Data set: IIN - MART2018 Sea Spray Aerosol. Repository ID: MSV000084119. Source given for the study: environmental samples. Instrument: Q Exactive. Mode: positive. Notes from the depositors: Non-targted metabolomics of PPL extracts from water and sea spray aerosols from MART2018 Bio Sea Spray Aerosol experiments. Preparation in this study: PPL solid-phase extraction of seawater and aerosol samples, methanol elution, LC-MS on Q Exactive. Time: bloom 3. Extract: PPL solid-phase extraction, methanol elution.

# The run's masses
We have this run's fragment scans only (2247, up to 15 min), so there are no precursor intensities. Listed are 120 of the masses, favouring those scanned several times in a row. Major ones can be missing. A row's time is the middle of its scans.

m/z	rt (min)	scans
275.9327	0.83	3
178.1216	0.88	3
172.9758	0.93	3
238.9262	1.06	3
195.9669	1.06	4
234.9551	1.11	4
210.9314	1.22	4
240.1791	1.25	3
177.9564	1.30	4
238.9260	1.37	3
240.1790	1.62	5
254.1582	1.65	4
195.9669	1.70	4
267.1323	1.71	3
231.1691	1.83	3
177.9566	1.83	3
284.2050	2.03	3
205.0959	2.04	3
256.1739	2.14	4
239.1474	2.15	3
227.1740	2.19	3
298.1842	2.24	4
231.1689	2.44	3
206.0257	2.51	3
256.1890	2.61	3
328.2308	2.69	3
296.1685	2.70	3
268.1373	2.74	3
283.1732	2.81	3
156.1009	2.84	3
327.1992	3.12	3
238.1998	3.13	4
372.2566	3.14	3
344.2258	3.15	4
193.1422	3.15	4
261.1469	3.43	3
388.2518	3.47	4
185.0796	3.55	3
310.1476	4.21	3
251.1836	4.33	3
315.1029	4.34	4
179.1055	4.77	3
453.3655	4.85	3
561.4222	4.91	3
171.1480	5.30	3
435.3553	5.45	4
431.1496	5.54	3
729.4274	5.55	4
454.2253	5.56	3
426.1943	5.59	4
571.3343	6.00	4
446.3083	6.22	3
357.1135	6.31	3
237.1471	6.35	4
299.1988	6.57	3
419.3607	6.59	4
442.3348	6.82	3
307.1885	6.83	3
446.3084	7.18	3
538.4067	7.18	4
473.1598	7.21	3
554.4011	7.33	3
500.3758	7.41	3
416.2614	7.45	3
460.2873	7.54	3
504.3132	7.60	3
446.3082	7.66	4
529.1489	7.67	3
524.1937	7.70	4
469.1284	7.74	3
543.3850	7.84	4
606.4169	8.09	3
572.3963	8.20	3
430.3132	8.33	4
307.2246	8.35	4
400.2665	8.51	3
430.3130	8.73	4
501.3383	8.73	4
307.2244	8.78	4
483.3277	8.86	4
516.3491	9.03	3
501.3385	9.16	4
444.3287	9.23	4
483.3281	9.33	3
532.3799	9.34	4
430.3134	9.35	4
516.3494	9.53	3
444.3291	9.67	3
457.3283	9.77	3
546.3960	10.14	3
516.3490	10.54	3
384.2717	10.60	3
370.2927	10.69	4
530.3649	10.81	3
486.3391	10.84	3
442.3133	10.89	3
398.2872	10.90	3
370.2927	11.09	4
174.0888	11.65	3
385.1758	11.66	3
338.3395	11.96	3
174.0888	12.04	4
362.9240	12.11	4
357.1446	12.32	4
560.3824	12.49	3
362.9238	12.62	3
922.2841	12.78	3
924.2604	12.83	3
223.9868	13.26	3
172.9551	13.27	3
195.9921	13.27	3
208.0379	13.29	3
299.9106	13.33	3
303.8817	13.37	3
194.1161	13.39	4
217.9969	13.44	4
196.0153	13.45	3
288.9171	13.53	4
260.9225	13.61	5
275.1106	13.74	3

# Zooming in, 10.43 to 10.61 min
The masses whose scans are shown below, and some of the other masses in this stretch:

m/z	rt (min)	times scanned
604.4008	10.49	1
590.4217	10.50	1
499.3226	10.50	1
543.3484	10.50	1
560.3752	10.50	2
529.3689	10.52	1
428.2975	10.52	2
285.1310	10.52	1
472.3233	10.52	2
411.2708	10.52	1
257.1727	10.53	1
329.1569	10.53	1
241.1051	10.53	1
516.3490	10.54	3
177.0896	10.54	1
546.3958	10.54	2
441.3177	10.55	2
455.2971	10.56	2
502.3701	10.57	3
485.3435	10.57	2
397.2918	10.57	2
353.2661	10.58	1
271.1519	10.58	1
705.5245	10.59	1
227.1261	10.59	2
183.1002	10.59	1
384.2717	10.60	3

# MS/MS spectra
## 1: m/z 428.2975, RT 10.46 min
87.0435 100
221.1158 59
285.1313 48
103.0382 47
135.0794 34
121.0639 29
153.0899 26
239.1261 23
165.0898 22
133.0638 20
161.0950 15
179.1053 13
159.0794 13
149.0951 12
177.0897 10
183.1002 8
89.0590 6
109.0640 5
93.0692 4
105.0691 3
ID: Composition C23H42NO6+; not identified further.
Assigned peaks:
- m/z 87.0435 C4H7O2+
- m/z 103.0382 C4H7O3+
- m/z 109.0640 C7H9O+
- m/z 121.0639 C8H9O+
- m/z 133.0638 C9H9O+
- m/z 135.0794 C9H11O+
- m/z 149.0951 C10H13O+
- m/z 153.0899 C9H13O2+
- m/z 159.0794 C11H11O+
- m/z 161.0950 C11H13O+
- m/z 165.0898 C10H13O2+
- m/z 177.0897 C11H13O2+
- m/z 179.1053 C11H15O2+
- m/z 183.1002 C10H15O3+
- m/z 221.1158 C13H17O3+
- m/z 239.1261 C13H19O4+ (loss of C10H23NO2)
- m/z 285.1313 C14H21O6+ (loss of C9H21N)

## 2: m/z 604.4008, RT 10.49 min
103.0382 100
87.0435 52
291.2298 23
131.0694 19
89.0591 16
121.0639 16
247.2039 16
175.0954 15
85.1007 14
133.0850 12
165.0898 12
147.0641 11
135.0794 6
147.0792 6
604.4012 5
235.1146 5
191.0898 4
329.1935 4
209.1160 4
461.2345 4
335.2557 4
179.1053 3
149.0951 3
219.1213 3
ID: Tentatively CCCCCCCCCc1ccc(OCCOCCOCCOCCOCCOCCOCCOCC(=O)O)cc1 or a related isomer (C31H54O10, [M+NH4]+).
Candidates for C31H54O10 [M+NH4]+, with the chance of each:
- CCCCCCCCCc1ccc(OCCOCCOCCOCCOCCOCCOCCOCC(=O)O)cc1, p=39%
- CCC(C)CCC(CC)c1ccc(OCCOCCOCCOCCOCCOCCOCCOCC(=O)O)cc1, p=5%
- CCCCCCC(C)(C)c1ccc(OCCOCCOCCOCCOCCOCCOCCOCC(=O)O)cc1 (in silico), p=3%
- something else, p=53%
Assigned peaks:
- m/z 85.1007 C6H13+
- m/z 87.0435 C4H7O2+
- m/z 89.0591 C4H9O2+
- m/z 103.0382 C4H7O3+
- m/z 121.0639 C8H9O+
- m/z 131.0694 C6H11O3+
- m/z 133.0850 C6H13O3+
- m/z 135.0794 C9H11O+
- m/z 147.0641 C6H11O4+
- m/z 147.0792 C10H11O+
- m/z 165.0898 C10H13O2+
- m/z 175.0954 C8H15O4+
- m/z 191.0898 C8H15O5+
- m/z 209.1160 C12H17O3+
- m/z 247.2039 C17H27O+
- m/z 291.2298 C19H31O2+
- m/z 329.1935 C17H29O6+
- m/z 461.2345 C22H37O10+ (loss of C9H21N)
- m/z 604.4012 C31H58NO10+ precursor

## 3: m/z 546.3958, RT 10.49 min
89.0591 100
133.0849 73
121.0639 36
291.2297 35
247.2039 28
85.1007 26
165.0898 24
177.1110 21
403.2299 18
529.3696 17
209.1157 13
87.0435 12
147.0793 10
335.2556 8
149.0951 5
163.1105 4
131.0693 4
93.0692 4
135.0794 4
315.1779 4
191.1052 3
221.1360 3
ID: Tentatively CCCCCCCCCc1ccc(OCCOCCOCCOCCOCCOCCOCCO)cc1 or a related isomer (C29H52O8, [M+NH4]+).
Candidates for C29H52O8 [M+NH4]+, with the chance of each:
- CCCCCCCCCc1ccc(OCCOCCOCCOCCOCCOCCOCCO)cc1, p=22%
- CCCCCCC(C)(C)c1ccc(OCCOCCOCCOCCOCCOCCOCCO)cc1, p=18%
- something else, p=60%
Assigned peaks:
- m/z 85.1007 C6H13+
- m/z 87.0435 C4H7O2+
- m/z 93.0692 C7H9+
- m/z 121.0639 C8H9O+
- m/z 131.0693 C6H11O3+
- m/z 147.0793 C10H11O+
- m/z 149.0951 C10H13O+
- m/z 163.1105 C11H15O+
- m/z 165.0898 C10H13O2+
- m/z 209.1157 C12H17O3+
- m/z 247.2039 C17H27O+
- m/z 291.2297 C19H31O2+
- m/z 403.2299 C20H35O8+ (loss of C9H21N)
- m/z 529.3696 C29H53O8+ (loss of NH3)

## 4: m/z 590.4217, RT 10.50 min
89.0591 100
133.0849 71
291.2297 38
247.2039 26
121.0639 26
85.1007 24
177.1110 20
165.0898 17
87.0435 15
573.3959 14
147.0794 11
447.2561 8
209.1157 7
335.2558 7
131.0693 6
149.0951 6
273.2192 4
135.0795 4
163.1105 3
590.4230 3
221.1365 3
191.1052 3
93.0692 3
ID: Tentatively CCCCCCCCCc1ccc(OCCOCCOCCOCCOCCOCCOCCOCCO)cc1 or a related isomer (C31H56O9, [M+NH4]+).
Candidates for C31H56O9 [M+NH4]+, with the chance of each:
- CCCCCCCCCc1ccc(OCCOCCOCCOCCOCCOCCOCCOCCO)cc1, p=30%
- CCCCCCC(C)(C)c1ccc(OCCOCCOCCOCCOCCOCCOCCOCCO)cc1, p=20%
- something else, p=50%
Assigned peaks:
- m/z 85.1007 C6H13+
- m/z 87.0435 C4H7O2+
- m/z 121.0639 C8H9O+
- m/z 131.0693 C6H11O3+
- m/z 147.0794 C10H11O+
- m/z 149.0951 C10H13O+
- m/z 165.0898 C10H13O2+
- m/z 209.1157 C12H17O3+
- m/z 247.2039 C17H27O+
- m/z 291.2297 C19H31O2+
- m/z 447.2561 C22H39O9+ (loss of C9H21N)
- m/z 573.3959 C31H57O9+ (loss of NH3)
- m/z 590.4230 C31H60NO9+ precursor

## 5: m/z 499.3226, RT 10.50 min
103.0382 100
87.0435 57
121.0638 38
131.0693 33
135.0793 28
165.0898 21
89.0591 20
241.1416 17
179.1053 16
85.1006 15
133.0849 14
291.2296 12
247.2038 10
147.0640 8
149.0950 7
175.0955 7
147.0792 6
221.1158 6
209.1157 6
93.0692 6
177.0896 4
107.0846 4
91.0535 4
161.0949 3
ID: [M+H]+ of C27H46O8; best candidate, uncertain: CCCCCCCCCc1ccc(OCCOCCOCCOCCOCCOCC(=O)O)cc1.
Candidates for C27H46O8 [M+H]+, with the chance of each:
- CCCCCCCCCc1ccc(OCCOCCOCCOCCOCCOCC(=O)O)cc1, p=57%
- something else, p=43%
Assigned peaks:
- m/z 85.1006 C6H13+
- m/z 87.0435 C4H7O2+
- m/z 93.0692 C7H9+
- m/z 103.0382 C4H7O3+
- m/z 121.0638 C8H9O+
- m/z 131.0693 C6H11O3+
- m/z 135.0793 C9H11O+
- m/z 147.0640 C6H11O4+
- m/z 147.0792 C10H11O+
- m/z 149.0950 C10H13O+
- m/z 165.0898 C10H13O2+
- m/z 175.0955 C8H15O4+
- m/z 177.0896 C11H13O2+
- m/z 179.1053 C11H15O2+
- m/z 209.1157 C12H17O3+
- m/z 221.1158 C13H17O3+
- m/z 241.1416 C13H21O4+
- m/z 247.2038 C17H27O+
- m/z 291.2296 C19H31O2+

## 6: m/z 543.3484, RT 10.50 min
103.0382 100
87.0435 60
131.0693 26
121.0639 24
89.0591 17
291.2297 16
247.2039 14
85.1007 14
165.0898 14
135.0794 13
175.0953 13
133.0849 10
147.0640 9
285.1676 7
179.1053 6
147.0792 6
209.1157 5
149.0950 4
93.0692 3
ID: Tentative composition C29H51O9+.
Assigned peaks:
- m/z 85.1007 C6H13+
- m/z 87.0435 C4H7O2+
- m/z 89.0591 C4H9O2+
- m/z 103.0382 C4H7O3+
- m/z 121.0639 C8H9O+
- m/z 131.0693 C6H11O3+
- m/z 133.0849 C6H13O3+
- m/z 135.0794 C9H11O+
- m/z 147.0640 C6H11O4+
- m/z 147.0792 C10H11O+
- m/z 149.0950 C10H13O+
- m/z 165.0898 C10H13O2+
- m/z 175.0953 C8H15O4+
- m/z 179.1053 C11H15O2+
- m/z 209.1157 C12H17O3+
- m/z 247.2039 C17H27O+
- m/z 285.1676 C15H25O5+
- m/z 291.2297 C19H31O2+

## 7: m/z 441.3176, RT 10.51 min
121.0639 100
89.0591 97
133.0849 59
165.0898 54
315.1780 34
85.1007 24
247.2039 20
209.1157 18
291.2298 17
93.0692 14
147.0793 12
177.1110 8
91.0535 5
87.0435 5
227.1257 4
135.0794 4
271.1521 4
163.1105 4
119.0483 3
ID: Ion C25H45O6+, likely [M+H]+ of C25H44O6; structure open.
Candidates for C25H44O6 [M+H]+, with the chance of each:
- CCCCCCC(C)(C)c1ccc(OCCOCCOCCOCCOCCO)cc1, p=23%
- CCCCCCCCCc1ccc(OCCOCCOCCOCCOCCO)cc1, p=22%
- something else, p=55%
Assigned peaks:
- m/z 85.1007 C6H13+
- m/z 87.0435 C4H7O2+
- m/z 91.0535 C7H7+
- m/z 93.0692 C7H9+
- m/z 121.0639 C8H9O+
- m/z 135.0794 C9H11O+
- m/z 147.0793 C10H11O+
- m/z 165.0898 C10H13O2+
- m/z 209.1157 C12H17O3+
- m/z 227.1257 C12H19O4+
- m/z 247.2039 C17H27O+ (loss of C8H18O5)
- m/z 291.2298 C19H31O2+ (loss of C6H14O4)
- m/z 315.1780 C16H27O6+ (loss of C9H18)

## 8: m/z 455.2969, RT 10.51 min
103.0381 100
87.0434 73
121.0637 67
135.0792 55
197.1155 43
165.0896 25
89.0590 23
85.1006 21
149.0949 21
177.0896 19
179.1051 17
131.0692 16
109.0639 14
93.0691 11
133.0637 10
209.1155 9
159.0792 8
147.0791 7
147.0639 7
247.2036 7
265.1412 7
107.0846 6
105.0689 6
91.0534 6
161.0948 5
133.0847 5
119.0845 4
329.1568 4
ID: Ion C25H43O7+, likely [M+H]+ of C25H42O7; structure open.
Candidates for C25H42O7 [M+H]+, with the chance of each:
- CCCCCCCCCc1ccc(OCCOCCOCCOCCOCC(=O)O)cc1, p=43%
- CCC(C)CCC(CC)c1ccc(OCCOCCOCCOCCOCC(=O)O)cc1, p=7%
- something else, p=50%
Assigned peaks:
- m/z 85.1006 C6H13+
- m/z 87.0434 C4H7O2+
- m/z 91.0534 C7H7+
- m/z 93.0691 C7H9+
- m/z 103.0381 C4H7O3+
- m/z 105.0689 C8H9+
- m/z 107.0846 C8H11+
- m/z 109.0639 C7H9O+
- m/z 121.0637 C8H9O+
- m/z 131.0692 C6H11O3+
- m/z 133.0637 C9H9O+
- m/z 135.0792 C9H11O+
- m/z 147.0639 C6H11O4+
- m/z 147.0791 C10H11O+
- m/z 149.0949 C10H13O+
- m/z 159.0792 C11H11O+
- m/z 161.0948 C11H13O+
- m/z 165.0896 C10H13O2+
- m/z 177.0896 C11H13O2+
- m/z 179.1051 C11H15O2+
- m/z 197.1155 C11H17O3+
- m/z 209.1155 C12H17O3+
- m/z 247.2036 C17H27O+
- m/z 265.1412 C15H21O4+ (loss of C10H22O3)

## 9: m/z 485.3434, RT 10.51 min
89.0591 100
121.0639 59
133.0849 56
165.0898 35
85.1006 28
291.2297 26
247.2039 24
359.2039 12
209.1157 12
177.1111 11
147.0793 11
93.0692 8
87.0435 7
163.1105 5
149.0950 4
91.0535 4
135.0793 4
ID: Tentatively CCCCCCCCCc1ccc(OCCOCCOCCOCCOCCOCCO)cc1 or a related isomer (C27H48O7, [M+H]+). Class: Benzene and substituted derivatives.
Candidates for C27H48O7 [M+H]+, with the chance of each:
- CCCCCCCCCc1ccc(OCCOCCOCCOCCOCCOCCO)cc1, p=12%
- CCCCCCC(C)(C)c1ccc(OCCOCCOCCOCCOCCOCCO)cc1, p=12%
- something else, p=76%
Assigned peaks:
- m/z 85.1006 C6H13+
- m/z 87.0435 C4H7O2+
- m/z 93.0692 C7H9+
- m/z 121.0639 C8H9O+
- m/z 147.0793 C10H11O+
- m/z 149.0950 C10H13O+
- m/z 163.1105 C11H15O+
- m/z 165.0898 C10H13O2+
- m/z 209.1157 C12H17O3+
- m/z 247.2039 C17H27O+
- m/z 291.2297 C19H31O2+ (loss of C8H18O5)
- m/z 359.2039 C18H31O7+ (loss of C9H18)

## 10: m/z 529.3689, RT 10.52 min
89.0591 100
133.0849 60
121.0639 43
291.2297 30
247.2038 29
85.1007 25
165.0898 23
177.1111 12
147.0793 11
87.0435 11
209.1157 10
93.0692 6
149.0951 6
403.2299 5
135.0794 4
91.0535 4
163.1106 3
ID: Elutes with scan 3, and together they fit one molecule, C29H52O8, as [M+NH4]+ there and [M+H]+ here. That would make the ion C29H53O8+.
Candidates for C29H52O8 [M+H]+, with the chance of each:
- CCCCCCCCCc1ccc(OCCOCCOCCOCCOCCOCCOCCO)cc1, p=22%
- CCCCCCC(C)(C)c1ccc(OCCOCCOCCOCCOCCOCCOCCO)cc1, p=15%
- something else, p=63%
Assigned peaks:
- m/z 85.1007 C6H13+
- m/z 87.0435 C4H7O2+
- m/z 93.0692 C7H9+
- m/z 121.0639 C8H9O+
- m/z 147.0793 C10H11O+
- m/z 149.0951 C10H13O+
- m/z 165.0898 C10H13O2+
- m/z 209.1157 C12H17O3+
- m/z 247.2038 C17H27O+
- m/z 291.2297 C19H31O2+
- m/z 403.2299 C20H35O8+ (loss of C9H18)

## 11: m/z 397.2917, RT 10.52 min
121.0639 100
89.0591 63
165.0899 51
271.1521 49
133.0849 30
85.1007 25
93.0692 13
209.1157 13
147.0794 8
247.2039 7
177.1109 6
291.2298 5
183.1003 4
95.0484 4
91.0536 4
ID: Ion C23H41O5+, likely [M+H]+ of C23H40O5; structure open.
Candidates for C23H40O5 [M+H]+, with the chance of each:
- CCCCCCC(C)(C)c1ccc(OCCOCCOCCOCCO)cc1, p=25%
- nonoxynol 4, CCCCCCCCCc1ccc(OCCOCCOCCOCCO)cc1, p=19%
- something else, p=56%
Assigned peaks:
- m/z 85.1007 C6H13+
- m/z 93.0692 C7H9+
- m/z 121.0639 C8H9O+
- m/z 147.0794 C10H11O+
- m/z 165.0899 C10H13O2+
- m/z 183.1003 C10H15O3+
- m/z 209.1157 C12H17O3+ (loss of C11H24O2)
- m/z 247.2039 C17H27O+ (loss of C6H14O4)
- m/z 271.1521 C14H23O5+ (loss of C9H18)
- m/z 291.2298 C19H31O2+ (loss of C4H10O3)

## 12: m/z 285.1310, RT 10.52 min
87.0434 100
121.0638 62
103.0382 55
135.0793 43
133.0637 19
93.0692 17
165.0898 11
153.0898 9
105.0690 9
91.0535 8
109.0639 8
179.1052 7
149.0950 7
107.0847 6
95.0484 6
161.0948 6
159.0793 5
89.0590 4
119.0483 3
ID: Ion C14H21O6+, likely [M+H]+ of C14H20O6; structure open.
Assigned peaks:
- m/z 87.0434 C4H7O2+ (loss of C10H14O4)
- m/z 91.0535 C7H7+ (loss of C7H14O6)
- m/z 93.0692 C7H9+ (loss of C7H12O6)
- m/z 95.0484 C6H7O+ (loss of C8H14O5)
- m/z 103.0382 C4H7O3+ (loss of C10H14O3)
- m/z 105.0690 C8H9+ (loss of C6H12O6)
- m/z 107.0847 C8H11+ (loss of C6H10O6)
- m/z 109.0639 C7H9O+ (loss of C7H12O5)
- m/z 121.0638 C8H9O+ (loss of C6H12O5)
- m/z 133.0637 C9H9O+ (loss of C5H12O5)
- m/z 135.0793 C9H11O+ (loss of C5H10O5)
- m/z 149.0950 C10H13O+ (loss of C4H8O5)
- m/z 153.0898 C9H13O2+ (loss of C5H8O4)
- m/z 159.0793 C11H11O+
- m/z 161.0948 C11H13O+ (loss of C3H8O5)
- m/z 165.0898 C10H13O2+ (loss of C4H8O4)
- m/z 179.1052 C11H15O2+ (loss of C3H6O4)

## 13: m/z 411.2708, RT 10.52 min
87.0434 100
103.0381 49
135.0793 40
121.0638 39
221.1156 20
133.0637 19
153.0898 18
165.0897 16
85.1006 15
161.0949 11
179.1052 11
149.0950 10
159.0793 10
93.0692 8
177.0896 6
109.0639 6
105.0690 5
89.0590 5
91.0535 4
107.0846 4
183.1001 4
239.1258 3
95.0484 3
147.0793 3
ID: Tentatively 2-[2-[2-[2-(4-nonylphenoxy)ethoxy]ethoxy]ethoxy]acetic acid, CCCCCCCCCc1ccc(OCCOCCOCCOCC(=O)O)cc1 or a related isomer (C23H38O6, [M+H]+).
Candidates for C23H38O6 [M+H]+, with the chance of each:
- 2-[2-[2-[2-(4-nonylphenoxy)ethoxy]ethoxy]ethoxy]acetic acid, CCCCCCCCCc1ccc(OCCOCCOCCOCC(=O)O)cc1, p=29%
- CCC(C)CCC(CC)c1ccc(OCCOCCOCCOCC(=O)O)cc1, p=6%
- something else, p=65%
Assigned peaks:
- m/z 85.1006 C6H13+
- m/z 87.0434 C4H7O2+
- m/z 91.0535 C7H7+
- m/z 93.0692 C7H9+
- m/z 103.0381 C4H7O3+
- m/z 105.0690 C8H9+
- m/z 107.0846 C8H11+
- m/z 109.0639 C7H9O+
- m/z 121.0638 C8H9O+
- m/z 133.0637 C9H9O+
- m/z 135.0793 C9H11O+
- m/z 149.0950 C10H13O+
- m/z 153.0898 C9H13O2+
- m/z 159.0793 C11H11O+
- m/z 161.0949 C11H13O+
- m/z 165.0897 C10H13O2+
- m/z 177.0896 C11H13O2+
- m/z 179.1052 C11H15O2+
- m/z 221.1156 C13H17O3+ (loss of C10H22O3)

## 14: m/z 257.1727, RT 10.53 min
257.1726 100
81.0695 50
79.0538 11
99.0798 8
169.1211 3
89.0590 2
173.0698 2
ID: Composition C14H25O4+; not identified further.
Assigned peaks:
- m/z 79.0538 C6H7+ (loss of C8H18O4)
- m/z 81.0695 C6H9+ (loss of C8H16O4)
- m/z 99.0798 C6H11O+ (loss of C8H14O3)
- m/z 169.1211 C10H17O2+ (loss of C4H8O2)
- m/z 257.1726 C14H25O4+ precursor

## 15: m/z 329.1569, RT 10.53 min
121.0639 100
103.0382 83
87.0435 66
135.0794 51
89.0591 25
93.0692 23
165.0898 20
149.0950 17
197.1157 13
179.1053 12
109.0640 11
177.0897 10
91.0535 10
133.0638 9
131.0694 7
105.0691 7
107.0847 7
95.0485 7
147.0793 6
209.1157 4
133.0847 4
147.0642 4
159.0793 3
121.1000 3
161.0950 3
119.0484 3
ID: Tentatively O=C(O)COCCOCCOCCOCCOc1ccccc1 or a related isomer (C16H24O7, [M+H]+).
Candidates for C16H24O7 [M+H]+, with the chance of each:
- O=C(O)COCCOCCOCCOCCOc1ccccc1, p=16%
- something else, p=84%
Assigned peaks:
- m/z 87.0435 C4H7O2+
- m/z 89.0591 C4H9O2+
- m/z 91.0535 C7H7+
- m/z 93.0692 C7H9+
- m/z 95.0485 C6H7O+
- m/z 103.0382 C4H7O3+
- m/z 105.0691 C8H9+
- m/z 107.0847 C8H11+
- m/z 109.0640 C7H9O+
- m/z 121.0639 C8H9O+
- m/z 131.0694 C6H11O3+ (loss of C10H14O4)
- m/z 133.0638 C9H9O+ (loss of C7H16O6)
- m/z 135.0794 C9H11O+ (loss of C7H14O6)
- m/z 147.0793 C10H11O+ (loss of C6H14O6)
- m/z 149.0950 C10H13O+ (loss of C6H12O6)
- m/z 165.0898 C10H13O2+ (loss of C6H12O5)
- m/z 177.0897 C11H13O2+ (loss of C5H12O5)
- m/z 179.1053 C11H15O2+ (loss of C5H10O5)
- m/z 197.1157 C11H17O3+ (loss of C5H8O4)
- m/z 209.1157 C12H17O3+ (loss of C4H8O4)

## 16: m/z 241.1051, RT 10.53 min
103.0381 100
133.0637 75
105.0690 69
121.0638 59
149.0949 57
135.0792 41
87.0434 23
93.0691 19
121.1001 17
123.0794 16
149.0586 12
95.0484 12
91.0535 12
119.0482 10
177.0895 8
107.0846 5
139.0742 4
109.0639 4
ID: Ion C12H17O5+, likely [M+H]+ of C12H16O5; structure open.
Assigned peaks:
- m/z 87.0434 C4H7O2+ (loss of C8H10O3)
- m/z 91.0535 C7H7+ (loss of C5H10O5)
- m/z 93.0691 C7H9+ (loss of C5H8O5)
- m/z 95.0484 C6H7O+ (loss of C6H10O4)
- m/z 103.0381 C4H7O3+ (loss of C8H10O2)
- m/z 105.0690 C8H9+ (loss of C4H8O5)
- m/z 107.0846 C8H11+ (loss of C4H6O5)
- m/z 119.0482 C8H7O+ (loss of C4H10O4)
- m/z 121.0638 C8H9O+ (loss of C4H8O4)
- m/z 121.1001 C9H13+ (loss of C3H4O5)
- m/z 123.0794 C8H11O+ (loss of C4H6O4)
- m/z 133.0637 C9H9O+ (loss of C3H8O4)
- m/z 135.0792 C9H11O+ (loss of C3H6O4)
- m/z 149.0586 C9H9O2+ (loss of C3H8O3)
- m/z 149.0949 C10H13O+ (loss of C2H4O4)
- m/z 177.0895 C11H13O2+ (loss of CH2O2 + H2O)

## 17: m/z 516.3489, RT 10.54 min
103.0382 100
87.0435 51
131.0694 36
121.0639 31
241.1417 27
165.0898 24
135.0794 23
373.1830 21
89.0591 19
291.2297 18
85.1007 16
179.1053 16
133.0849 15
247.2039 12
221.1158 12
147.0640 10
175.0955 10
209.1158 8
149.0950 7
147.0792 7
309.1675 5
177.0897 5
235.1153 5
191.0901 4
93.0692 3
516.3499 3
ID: Appears at about the same time as scan 5, and together they fit one molecule, C27H46O8, as [M+H]+ there and [M+NH4]+ here. Tentatively CCCCCCCCCc1ccc(OCCOCCOCCOCCOCCOCC(=O)O)cc1 or a related isomer (C27H46O8, [M+NH4]+).
Candidates for C27H46O8 [M+NH4]+, with the chance of each:
- CCCCCCCCCc1ccc(OCCOCCOCCOCCOCCOCC(=O)O)cc1, p=42%
- CCC(C)CCC(CC)c1ccc(OCCOCCOCCOCCOCCOCC(=O)O)cc1, p=8%
- something else, p=50%
Assigned peaks:
- m/z 85.1007 C6H13+
- m/z 87.0435 C4H7O2+
- m/z 103.0382 C4H7O3+
- m/z 121.0639 C8H9O+
- m/z 131.0694 C6H11O3+
- m/z 135.0794 C9H11O+
- m/z 147.0640 C6H11O4+
- m/z 147.0792 C10H11O+
- m/z 149.0950 C10H13O+
- m/z 165.0898 C10H13O2+
- m/z 175.0955 C8H15O4+
- m/z 177.0897 C11H13O2+
- m/z 179.1053 C11H15O2+
- m/z 191.0901 C8H15O5+
- m/z 209.1158 C12H17O3+
- m/z 221.1158 C13H17O3+
- m/z 235.1153 C10H19O6+
- m/z 241.1417 C13H21O4+
- m/z 247.2039 C17H27O+
- m/z 291.2297 C19H31O2+
- m/z 373.1830 C18H29O8+ (loss of C9H21N)
- m/z 516.3499 C27H50NO8+ precursor

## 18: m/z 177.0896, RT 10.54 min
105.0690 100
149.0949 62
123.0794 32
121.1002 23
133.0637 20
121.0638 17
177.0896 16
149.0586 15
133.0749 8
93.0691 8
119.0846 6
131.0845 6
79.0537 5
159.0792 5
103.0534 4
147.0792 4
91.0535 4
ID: Composition C11H13O2+; not identified further.
Assigned peaks:
- m/z 79.0537 C6H7+ (loss of C5H6O2)
- m/z 93.0691 C7H9+ (loss of C4H4O2)
- m/z 103.0534 C8H7+ (loss of C3H6O2)
- m/z 105.0690 C8H9+ (loss of C3H4O2)
- m/z 119.0846 C9H11+ (loss of C2H2O2)
- m/z 121.0638 C8H9O+ (loss of C3H4O)
- m/z 121.1002 C9H13+ (loss of C2O2)
- m/z 123.0794 C8H11O+ (loss of C3H2O)
- m/z 131.0845 C10H11+ (loss of CH2O2)
- m/z 133.0637 C9H9O+ (loss of C2H4O)
- m/z 149.0586 C9H9O2+ (loss of C2H4)
- m/z 149.0949 C10H13O+ (loss of CO)
- m/z 159.0792 C11H11O+ (loss of H2O)
- m/z 177.0896 C11H13O2+ precursor

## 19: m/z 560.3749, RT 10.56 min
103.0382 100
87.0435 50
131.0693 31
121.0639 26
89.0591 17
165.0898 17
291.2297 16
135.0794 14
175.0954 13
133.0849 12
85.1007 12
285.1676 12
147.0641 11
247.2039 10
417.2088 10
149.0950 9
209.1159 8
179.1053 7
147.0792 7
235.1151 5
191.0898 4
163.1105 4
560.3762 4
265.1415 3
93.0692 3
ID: Tentatively CCCCCCCCCc1ccc(OCCOCCOCCOCCOCCOCCOCC(=O)O)cc1 or a related isomer (C29H50O9, [M+NH4]+).
Candidates for C29H50O9 [M+NH4]+, with the chance of each:
- CCCCCCCCCc1ccc(OCCOCCOCCOCCOCCOCCOCC(=O)O)cc1, p=36%
- CCC(C)CCC(CC)c1ccc(OCCOCCOCCOCCOCCOCCOCC(=O)O)cc1, p=8%
- something else, p=56%
Assigned peaks:
- m/z 85.1007 C6H13+
- m/z 87.0435 C4H7O2+
- m/z 89.0591 C4H9O2+
- m/z 103.0382 C4H7O3+
- m/z 121.0639 C8H9O+
- m/z 131.0693 C6H11O3+
- m/z 133.0849 C6H13O3+
- m/z 135.0794 C9H11O+
- m/z 147.0641 C6H11O4+
- m/z 147.0792 C10H11O+
- m/z 149.0950 C10H13O+
- m/z 165.0898 C10H13O2+
- m/z 175.0954 C8H15O4+
- m/z 179.1053 C11H15O2+
- m/z 191.0898 C8H15O5+
- m/z 209.1159 C12H17O3+
- m/z 235.1151 C10H19O6+
- m/z 247.2039 C17H27O+
- m/z 285.1676 C15H25O5+
- m/z 291.2297 C19H31O2+
- m/z 417.2088 C20H33O9+ (loss of C9H21N)
- m/z 560.3762 C29H54NO9+ precursor

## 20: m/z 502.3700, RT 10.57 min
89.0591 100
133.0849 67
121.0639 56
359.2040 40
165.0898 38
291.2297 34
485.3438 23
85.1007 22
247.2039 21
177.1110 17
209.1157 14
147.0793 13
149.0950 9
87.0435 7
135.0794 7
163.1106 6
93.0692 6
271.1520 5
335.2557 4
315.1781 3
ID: Ion C27H52NO7+, likely [M+NH4]+ of C27H48O7; structure open.
Candidates for C27H48O7 [M+NH4]+, with the chance of each:
- CCCCCCC(C)(C)c1ccc(OCCOCCOCCOCCOCCOCCO)cc1, p=21%
- CCCCCCCCCc1ccc(OCCOCCOCCOCCOCCOCCO)cc1, p=14%
- something else, p=65%
Assigned peaks:
- m/z 85.1007 C6H13+
- m/z 87.0435 C4H7O2+
- m/z 93.0692 C7H9+
- m/z 121.0639 C8H9O+
- m/z 135.0794 C9H11O+
- m/z 147.0793 C10H11O+
- m/z 149.0950 C10H13O+
- m/z 163.1106 C11H15O+
- m/z 165.0898 C10H13O2+
- m/z 209.1157 C12H17O3+
- m/z 247.2039 C17H27O+
- m/z 271.1520 C14H23O5+
- m/z 359.2040 C18H31O7+ (loss of C9H21N)
- m/z 485.3438 C27H49O7+ (loss of NH3)

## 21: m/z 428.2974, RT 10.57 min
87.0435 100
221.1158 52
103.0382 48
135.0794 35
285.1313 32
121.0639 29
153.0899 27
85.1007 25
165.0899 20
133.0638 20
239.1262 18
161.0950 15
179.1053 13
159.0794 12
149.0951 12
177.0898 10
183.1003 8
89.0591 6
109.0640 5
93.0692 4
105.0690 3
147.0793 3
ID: Tentatively 2-[2-[2-[2-(4-nonylphenoxy)ethoxy]ethoxy]ethoxy]acetic acid, CCCCCCCCCc1ccc(OCCOCCOCCOCC(=O)O)cc1 or a related isomer (C23H38O6, [M+NH4]+).
Candidates for C23H38O6 [M+NH4]+, with the chance of each:
- 2-[2-[2-[2-(4-nonylphenoxy)ethoxy]ethoxy]ethoxy]acetic acid, CCCCCCCCCc1ccc(OCCOCCOCCOCC(=O)O)cc1, p=11%
- CCC(C)CCC(CC)c1ccc(OCCOCCOCCOCC(=O)O)cc1, p=8%
- something else, p=81%
Assigned peaks:
- m/z 85.1007 C6H13+
- m/z 87.0435 C4H7O2+
- m/z 103.0382 C4H7O3+
- m/z 109.0640 C7H9O+
- m/z 121.0639 C8H9O+
- m/z 133.0638 C9H9O+
- m/z 135.0794 C9H11O+
- m/z 149.0951 C10H13O+
- m/z 153.0899 C9H13O2+
- m/z 159.0794 C11H11O+
- m/z 161.0950 C11H13O+
- m/z 165.0899 C10H13O2+
- m/z 177.0898 C11H13O2+
- m/z 179.1053 C11H15O2+
- m/z 183.1003 C10H15O3+
- m/z 221.1158 C13H17O3+
- m/z 239.1262 C13H19O4+ (loss of C10H23NO2)
- m/z 285.1313 C14H21O6+ (loss of C9H21N)

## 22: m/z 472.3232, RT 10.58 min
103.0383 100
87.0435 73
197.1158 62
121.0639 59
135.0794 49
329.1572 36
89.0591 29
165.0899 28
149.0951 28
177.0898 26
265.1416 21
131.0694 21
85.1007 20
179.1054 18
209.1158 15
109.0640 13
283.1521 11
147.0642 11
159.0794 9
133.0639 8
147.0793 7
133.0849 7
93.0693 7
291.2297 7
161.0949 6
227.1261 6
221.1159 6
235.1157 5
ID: Tentatively CCCCCCCCCc1ccc(OCCOCCOCCOCCOCC(=O)O)cc1 or a related isomer (C25H42O7, [M+NH4]+).
Candidates for C25H42O7 [M+NH4]+, with the chance of each:
- CCCCCCCCCc1ccc(OCCOCCOCCOCCOCC(=O)O)cc1, p=21%
- CCC(C)CCC(CC)c1ccc(OCCOCCOCCOCCOCC(=O)O)cc1, p=9%
- CCCCCCC(C)(C)c1ccc(OCCOCCOCCOCCOCC(=O)O)cc1 (in silico), p=5%
- something else, p=65%
Assigned peaks:
- m/z 85.1007 C6H13+
- m/z 87.0435 C4H7O2+
- m/z 93.0693 C7H9+
- m/z 103.0383 C4H7O3+
- m/z 109.0640 C7H9O+
- m/z 121.0639 C8H9O+
- m/z 131.0694 C6H11O3+
- m/z 133.0639 C9H9O+
- m/z 135.0794 C9H11O+
- m/z 147.0642 C6H11O4+
- m/z 147.0793 C10H11O+
- m/z 149.0951 C10H13O+
- m/z 159.0794 C11H11O+
- m/z 161.0949 C11H13O+
- m/z 165.0899 C10H13O2+
- m/z 177.0898 C11H13O2+
- m/z 179.1054 C11H15O2+
- m/z 197.1158 C11H17O3+
- m/z 209.1158 C12H17O3+
- m/z 221.1159 C13H17O3+
- m/z 227.1261 C12H19O4+
- m/z 235.1157 C10H19O6+
- m/z 283.1521 C15H23O5+ (loss of C10H23NO2)
- m/z 291.2297 C19H31O2+ (loss of C6H15NO5)
- m/z 329.1572 C16H25O7+ (loss of C9H21N)

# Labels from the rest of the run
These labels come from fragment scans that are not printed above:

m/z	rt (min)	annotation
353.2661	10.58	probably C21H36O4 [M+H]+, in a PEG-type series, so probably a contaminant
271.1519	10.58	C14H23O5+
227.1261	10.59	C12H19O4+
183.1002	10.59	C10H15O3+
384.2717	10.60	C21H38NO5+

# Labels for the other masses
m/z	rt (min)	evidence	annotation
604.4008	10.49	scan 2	tentatively CCCCCCCCCc1ccc(OCCOCCOCCOCCOCCOCCOCCOCC(=O)O)cc1 or an isomer, C31H54O10 [M+NH4]+, usually a lab contaminant
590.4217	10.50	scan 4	tentatively CCCCCCCCCc1ccc(OCCOCCOCCOCCOCCOCCOCCOCCO)cc1 or an isomer, C31H56O9 [M+NH4]+, usually a lab contaminant
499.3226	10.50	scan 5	tentatively CCCCCCCCCc1ccc(OCCOCCOCCOCCOCCOCC(=O)O)cc1, C27H46O8 [M+H]+, usually a lab contaminant
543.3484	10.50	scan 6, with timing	probably [M+H]+ of the molecule that gives 560.3752 (C29H50O9), usually a lab contaminant
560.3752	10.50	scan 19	tentatively CCCCCCCCCc1ccc(OCCOCCOCCOCCOCCOCCOCC(=O)O)cc1 or an isomer, C29H50O9 [M+NH4]+, usually a lab contaminant
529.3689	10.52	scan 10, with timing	probably [M+H]+ of the molecule that gives 546.3958 (tentatively CCCCCCCCCc1ccc(OCCOCCOCCOCCOCCOCCOCCO)cc1 or an isomer), usually a lab contaminant
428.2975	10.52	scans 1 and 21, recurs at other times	tentatively 2-[2-[2-[2-(4-nonylphenoxy)ethoxy]ethoxy]ethoxy]acetic acid or an isomer, C23H38O6 [M+NH4]+, usually a lab contaminant (perhaps background, or a peak's tail)
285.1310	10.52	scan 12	probably C14H20O6 [M+H]+
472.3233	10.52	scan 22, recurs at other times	tentatively CCCCCCCCCc1ccc(OCCOCCOCCOCCOCC(=O)O)cc1 or an isomer, C25H42O7 [M+NH4]+, usually a lab contaminant (perhaps background, or a peak's tail)
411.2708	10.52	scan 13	tentatively 2-[2-[2-[2-(4-nonylphenoxy)ethoxy]ethoxy]ethoxy]acetic acid or an isomer, C23H38O6 [M+H]+, usually a lab contaminant
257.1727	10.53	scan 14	C14H25O4+
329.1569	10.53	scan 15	tentatively O=C(O)COCCOCCOCCOCCOc1ccccc1 or an isomer, C16H24O7 [M+H]+, usually a lab contaminant
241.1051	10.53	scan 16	probably C12H16O5 [M+H]+
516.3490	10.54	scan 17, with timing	probably [M+NH4]+ of the molecule that gives 499.3226 (tentatively CCCCCCCCCc1ccc(OCCOCCOCCOCCOCCOCC(=O)O)cc1), usually a lab contaminant
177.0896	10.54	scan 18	C11H13O2+
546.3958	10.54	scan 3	tentatively CCCCCCCCCc1ccc(OCCOCCOCCOCCOCCOCCOCCO)cc1 or an isomer, C29H52O8 [M+NH4]+, usually a lab contaminant
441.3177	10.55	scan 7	probably C25H44O6 [M+H]+, in a PEG-type series, so probably a contaminant
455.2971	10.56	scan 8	probably C25H42O7 [M+H]+
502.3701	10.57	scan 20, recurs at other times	probably C27H48O7 [M+NH4]+ (perhaps background, or a peak's tail)
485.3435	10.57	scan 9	tentatively CCCCCCCCCc1ccc(OCCOCCOCCOCCOCCOCCO)cc1 or an isomer, C27H48O7 [M+H]+, usually a lab contaminant
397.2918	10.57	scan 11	probably C23H40O5 [M+H]+, in a PEG-type series, so probably a contaminant
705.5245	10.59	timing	probably [2M+H]+ of the molecule that gives 353.2661 (C21H36O4), in a PEG-type series, so probably a contaminant

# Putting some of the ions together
- At 10.50 min, 2 masses probably come from one molecule, tentatively CCCCCCCCCc1ccc(OCCOCCOCCOCCOCCOCC(=O)O)cc1 (C27H46O8), usually a lab contaminant: 499.3226 [M+H]+ and 516.3490 [M+NH4]+.
- At 10.50 min, 2 masses probably come from one molecule, tentatively CCCCCCCCCc1ccc(OCCOCCOCCOCCOCCOCCOCC(=O)O)cc1 or an isomer (C29H50O9), usually a lab contaminant: 560.3752 [M+NH4]+ and 543.3484 [M+H]+.
- At 10.54 min, 2 masses probably come from one molecule, tentatively CCCCCCCCCc1ccc(OCCOCCOCCOCCOCCOCCOCCO)cc1 or an isomer (C29H52O8), usually a lab contaminant: 546.3958 [M+NH4]+ and 529.3689 [M+H]+.
- At 10.58 min, 2 masses probably come from one molecule, C21H36O4, in a PEG-type series, so probably a contaminant: 353.2661 [M+H]+ and 705.5245 [2M+H]+.